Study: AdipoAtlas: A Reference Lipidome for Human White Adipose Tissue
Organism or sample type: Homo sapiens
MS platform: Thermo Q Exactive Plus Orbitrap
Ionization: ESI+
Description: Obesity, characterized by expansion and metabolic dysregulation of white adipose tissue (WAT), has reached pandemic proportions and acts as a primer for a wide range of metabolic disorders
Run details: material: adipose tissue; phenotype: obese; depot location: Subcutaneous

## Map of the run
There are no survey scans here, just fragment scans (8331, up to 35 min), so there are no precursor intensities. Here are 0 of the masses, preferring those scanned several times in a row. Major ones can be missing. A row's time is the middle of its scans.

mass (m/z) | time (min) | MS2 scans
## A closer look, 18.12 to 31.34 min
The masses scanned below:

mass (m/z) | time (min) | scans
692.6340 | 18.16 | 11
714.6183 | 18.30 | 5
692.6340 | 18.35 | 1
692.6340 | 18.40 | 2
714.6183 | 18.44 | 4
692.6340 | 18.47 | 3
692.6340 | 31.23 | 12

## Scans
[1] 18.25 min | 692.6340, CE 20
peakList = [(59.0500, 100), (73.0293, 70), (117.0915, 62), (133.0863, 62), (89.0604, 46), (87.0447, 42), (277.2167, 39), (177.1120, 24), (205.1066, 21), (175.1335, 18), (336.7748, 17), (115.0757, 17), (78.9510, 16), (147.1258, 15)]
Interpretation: Tentative composition C47H82NO2+.
Peaks:
  m/z 59.0500 C3H7O+
  m/z 73.0293 C3H5O2+
  m/z 87.0447 C4H7O2+
  m/z 115.0757 C6H11O2+
  m/z 117.0915 C6H13O2+
  m/z 277.2167 C18H29O2+
Structure candidates for C47H78O2 [M+NH4]+, most likely first:
  CCCCCC=CCC=CCC=CCCCCC(=O)OC1CCC2(C)C(=CCC3C2CCC2(C)C(C(C)CCC(CC)C(C)C)CCC32)C1: 0.06
  CCCCCC=CCC=CCC=CCC=CCCCC(=O)OC1CCC2(C)C(CCC3C2CCC2(C)C(C(C)CCCC(C)C)CCC32)C1: 0.05
  other: 0.89

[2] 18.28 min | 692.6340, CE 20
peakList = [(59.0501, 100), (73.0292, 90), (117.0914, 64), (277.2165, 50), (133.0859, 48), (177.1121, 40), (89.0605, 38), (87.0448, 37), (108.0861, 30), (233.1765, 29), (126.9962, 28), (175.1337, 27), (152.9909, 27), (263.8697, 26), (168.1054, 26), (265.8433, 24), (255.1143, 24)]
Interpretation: Tentative composition C47H82NO2+.
Peaks:
  m/z 59.0501 C3H7O+
  m/z 73.0292 C3H5O2+
  m/z 87.0448 C4H7O2+
  m/z 117.0914 C6H13O2+
  m/z 277.2165 C18H29O2+

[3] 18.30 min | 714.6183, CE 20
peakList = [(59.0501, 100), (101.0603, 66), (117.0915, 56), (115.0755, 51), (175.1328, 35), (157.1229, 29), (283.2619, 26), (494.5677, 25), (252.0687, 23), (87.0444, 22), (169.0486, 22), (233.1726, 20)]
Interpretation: Tentative composition C47H81NNaO2+. This ion alone may not settle the call.
Peaks:
  m/z 59.0501 C3H7O+
  m/z 87.0444 C4H7O2+
  m/z 101.0603 C5H9O2+
  m/z 115.0755 C6H11O2+
  m/z 117.0915 C6H13O2+
  m/z 283.2619 C18H35O2+
  m/z 494.5677 C34H72N+

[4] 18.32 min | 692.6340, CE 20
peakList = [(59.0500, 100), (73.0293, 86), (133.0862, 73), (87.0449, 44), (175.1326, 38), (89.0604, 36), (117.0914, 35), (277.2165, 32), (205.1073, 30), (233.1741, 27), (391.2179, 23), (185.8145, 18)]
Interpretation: Tentative composition C47H82NO2+.
Peaks:
  m/z 59.0500 C3H7O+
  m/z 73.0293 C3H5O2+
  m/z 87.0449 C4H7O2+
  m/z 117.0914 C6H13O2+
  m/z 277.2165 C18H29O2+
Structure candidates for C47H78O2 [M+NH4]+, most likely first:
  CCCCCC=CCC=CCC=CCCCCC(=O)OC1CCC2(C)C(=CCC3C2CCC2(C)C(C(C)CCC(CC)C(C)C)CCC32)C1: 0.06
  CCCCCC=CCC=CCC=CCC=CCCCC(=O)OC1CCC2(C)C(CCC3C2CCC2(C)C(C(C)CCCC(C)C)CCC32)C1: 0.05
  other: 0.89

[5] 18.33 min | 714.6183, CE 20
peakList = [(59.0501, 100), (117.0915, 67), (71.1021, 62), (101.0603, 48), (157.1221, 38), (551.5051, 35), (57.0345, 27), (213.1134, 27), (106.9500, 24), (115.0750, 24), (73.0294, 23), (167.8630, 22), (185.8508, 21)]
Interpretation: Tentative composition C47H81NNaO2+. This ion alone may not settle the call.
Peaks:
  m/z 57.0345 C3H5O+
  m/z 59.0501 C3H7O+
  m/z 73.0294 C3H5O2+
  m/z 101.0603 C5H9O2+
  m/z 115.0750 C6H11O2+
  m/z 117.0915 C6H13O2+

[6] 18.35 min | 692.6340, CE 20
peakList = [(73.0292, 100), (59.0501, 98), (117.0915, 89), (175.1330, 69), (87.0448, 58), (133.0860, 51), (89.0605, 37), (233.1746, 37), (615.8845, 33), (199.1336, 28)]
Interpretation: Tentative composition C47H82NO2+.
Peaks:
  m/z 59.0501 C3H7O+
  m/z 73.0292 C3H5O2+
  m/z 87.0448 C4H7O2+
  m/z 117.0915 C6H13O2+

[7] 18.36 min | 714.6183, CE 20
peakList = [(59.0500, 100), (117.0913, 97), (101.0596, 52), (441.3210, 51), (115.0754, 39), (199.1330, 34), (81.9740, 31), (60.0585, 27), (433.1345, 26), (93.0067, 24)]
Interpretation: Tentative composition C47H81NNaO2+. This ion alone may not settle the call.
Peaks:
  m/z 59.0500 C3H7O+
  m/z 101.0596 C5H9O2+
  m/z 115.0754 C6H11O2+
  m/z 117.0913 C6H13O2+

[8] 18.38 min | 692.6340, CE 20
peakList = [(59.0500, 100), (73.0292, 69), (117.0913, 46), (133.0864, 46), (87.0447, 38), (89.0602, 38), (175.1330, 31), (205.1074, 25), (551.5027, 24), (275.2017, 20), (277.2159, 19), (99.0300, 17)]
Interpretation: Tentative composition C47H82NO2+.
Peaks:
  m/z 59.0500 C3H7O+
  m/z 73.0292 C3H5O2+
  m/z 87.0447 C4H7O2+
  m/z 117.0913 C6H13O2+
  m/z 275.2017 C18H27O2+
  m/z 277.2159 C18H29O2+

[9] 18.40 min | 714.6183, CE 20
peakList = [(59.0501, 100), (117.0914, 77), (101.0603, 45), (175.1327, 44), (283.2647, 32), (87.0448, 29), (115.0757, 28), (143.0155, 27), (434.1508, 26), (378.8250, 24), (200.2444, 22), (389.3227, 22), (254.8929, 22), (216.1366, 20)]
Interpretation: Tentative composition C47H81NNaO2+. This ion alone may not settle the call.
Peaks:
  m/z 59.0501 C3H7O+
  m/z 87.0448 C4H7O2+
  m/z 101.0603 C5H9O2+
  m/z 115.0757 C6H11O2+
  m/z 117.0914 C6H13O2+
  m/z 283.2647 C18H35O2+
  m/z 389.3227 C29H41+

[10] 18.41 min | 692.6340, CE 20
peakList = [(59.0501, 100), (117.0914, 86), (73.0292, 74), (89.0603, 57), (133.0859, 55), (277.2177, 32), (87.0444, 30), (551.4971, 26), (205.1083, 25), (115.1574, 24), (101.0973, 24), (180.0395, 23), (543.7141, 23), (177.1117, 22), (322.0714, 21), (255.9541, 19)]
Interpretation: Tentative composition C47H82NO2+. Likely class: Steroids and steroid derivatives. A better scan would help confirm this.
Peaks:
  m/z 59.0501 C3H7O+
  m/z 73.0292 C3H5O2+
  m/z 87.0444 C4H7O2+
  m/z 101.0973 C6H13O+
  m/z 117.0914 C6H13O2+
  m/z 277.2177 C18H29O2+

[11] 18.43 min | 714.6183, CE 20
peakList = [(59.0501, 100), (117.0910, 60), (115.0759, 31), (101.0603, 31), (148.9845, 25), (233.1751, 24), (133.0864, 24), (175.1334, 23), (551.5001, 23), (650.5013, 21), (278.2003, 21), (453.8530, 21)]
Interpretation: Tentative composition C47H81NNaO2+. This ion alone may not settle the call.
Peaks:
  m/z 59.0501 C3H7O+
  m/z 101.0603 C5H9O2+
  m/z 115.0759 C6H11O2+
  m/z 117.0910 C6H13O2+

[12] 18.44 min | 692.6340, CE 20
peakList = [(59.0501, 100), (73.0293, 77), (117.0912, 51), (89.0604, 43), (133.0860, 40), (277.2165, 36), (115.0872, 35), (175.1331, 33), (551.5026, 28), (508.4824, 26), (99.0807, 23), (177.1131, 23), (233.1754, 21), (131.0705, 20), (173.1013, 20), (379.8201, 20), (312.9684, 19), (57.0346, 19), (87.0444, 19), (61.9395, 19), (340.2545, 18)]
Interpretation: Tentative composition C47H82NO2+. A better scan would help confirm this.
Peaks:
  m/z 57.0346 C3H5O+
  m/z 59.0501 C3H7O+
  m/z 73.0293 C3H5O2+
  m/z 87.0444 C4H7O2+
  m/z 99.0807 C6H11O+
  m/z 117.0912 C6H13O2+
  m/z 277.2165 C18H29O2+

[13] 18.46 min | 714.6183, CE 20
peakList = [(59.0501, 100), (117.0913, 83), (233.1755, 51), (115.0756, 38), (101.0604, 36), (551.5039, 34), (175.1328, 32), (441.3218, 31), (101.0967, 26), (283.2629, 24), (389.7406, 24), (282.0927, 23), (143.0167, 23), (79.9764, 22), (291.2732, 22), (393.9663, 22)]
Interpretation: Tentative composition C47H81NNaO2+. This ion alone may not settle the call.
Peaks:
  m/z 59.0501 C3H7O+
  m/z 101.0604 C5H9O2+
  m/z 101.0967 C6H13O+
  m/z 115.0756 C6H11O2+
  m/z 117.0913 C6H13O2+
  m/z 283.2629 C18H35O2+

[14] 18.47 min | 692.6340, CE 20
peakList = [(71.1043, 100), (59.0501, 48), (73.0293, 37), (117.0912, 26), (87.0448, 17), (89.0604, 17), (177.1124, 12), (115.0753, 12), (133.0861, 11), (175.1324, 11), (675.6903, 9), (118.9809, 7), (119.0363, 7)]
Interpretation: Tentative composition C47H82NO2+.
Peaks:
  m/z 59.0501 C3H7O+
  m/z 73.0293 C3H5O2+
  m/z 87.0448 C4H7O2+
  m/z 115.0753 C6H11O2+
  m/z 117.0912 C6H13O2+
Structure candidates for C47H78O2 [M+NH4]+, most likely first:
  CCCCCC=CCC=CCC=CCCCCC(=O)OC1CCC2(C)C(=CCC3C2CCC2(C)C(C(C)CCC(CC)C(C)C)CCC32)C1: 0.06
  CCCCCC=CCC=CCC=CCC=CCCCC(=O)OC1CCC2(C)C(CCC3C2CCC2(C)C(C(C)CCCC(C)C)CCC32)C1: 0.05
  other: 0.89

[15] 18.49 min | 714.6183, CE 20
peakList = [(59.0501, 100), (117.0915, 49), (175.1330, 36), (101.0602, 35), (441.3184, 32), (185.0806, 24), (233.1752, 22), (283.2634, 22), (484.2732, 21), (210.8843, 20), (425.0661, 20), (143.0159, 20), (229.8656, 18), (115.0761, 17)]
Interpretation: Tentative composition C47H81NNaO2+. This ion alone may not settle the call.
Peaks:
  m/z 59.0501 C3H7O+
  m/z 101.0602 C5H9O2+
  m/z 115.0761 C6H11O2+
  m/z 117.0915 C6H13O2+
  m/z 283.2634 C18H35O2+

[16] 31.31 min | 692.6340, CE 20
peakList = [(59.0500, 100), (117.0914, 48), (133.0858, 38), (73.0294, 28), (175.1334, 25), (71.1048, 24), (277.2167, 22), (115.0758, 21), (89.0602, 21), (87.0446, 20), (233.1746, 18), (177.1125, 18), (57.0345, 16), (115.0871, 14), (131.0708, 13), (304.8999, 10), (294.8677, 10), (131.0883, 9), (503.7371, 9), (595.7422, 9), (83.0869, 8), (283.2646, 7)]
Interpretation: Tentative composition C47H82NO2+. A better scan would help confirm this.
Peaks:
  m/z 57.0345 C3H5O+
  m/z 59.0500 C3H7O+
  m/z 73.0294 C3H5O2+
  m/z 83.0869 C6H11+
  m/z 87.0446 C4H7O2+
  m/z 115.0758 C6H11O2+
  m/z 117.0914 C6H13O2+
  m/z 277.2167 C18H29O2+
  m/z 283.2646 C18H35O2+

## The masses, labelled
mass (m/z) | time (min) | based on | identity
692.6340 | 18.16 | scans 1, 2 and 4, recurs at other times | tentatively C47H82NO2+ (perhaps background, or a peak's tail)
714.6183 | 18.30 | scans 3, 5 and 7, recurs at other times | tentatively C47H81NNaO2+ (perhaps background, or a peak's tail)
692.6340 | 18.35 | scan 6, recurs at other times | tentatively C47H82NO2+ (perhaps background, or a peak's tail)
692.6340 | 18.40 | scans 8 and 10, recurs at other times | tentatively C47H82NO2+ (perhaps background, or a peak's tail)
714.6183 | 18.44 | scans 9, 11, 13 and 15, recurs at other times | tentatively C47H81NNaO2+ (perhaps background, or a peak's tail)
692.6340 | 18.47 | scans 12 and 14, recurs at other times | tentatively C47H82NO2+ (perhaps background, or a peak's tail)
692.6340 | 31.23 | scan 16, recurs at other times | tentatively C47H82NO2+ (perhaps background, or a peak's tail)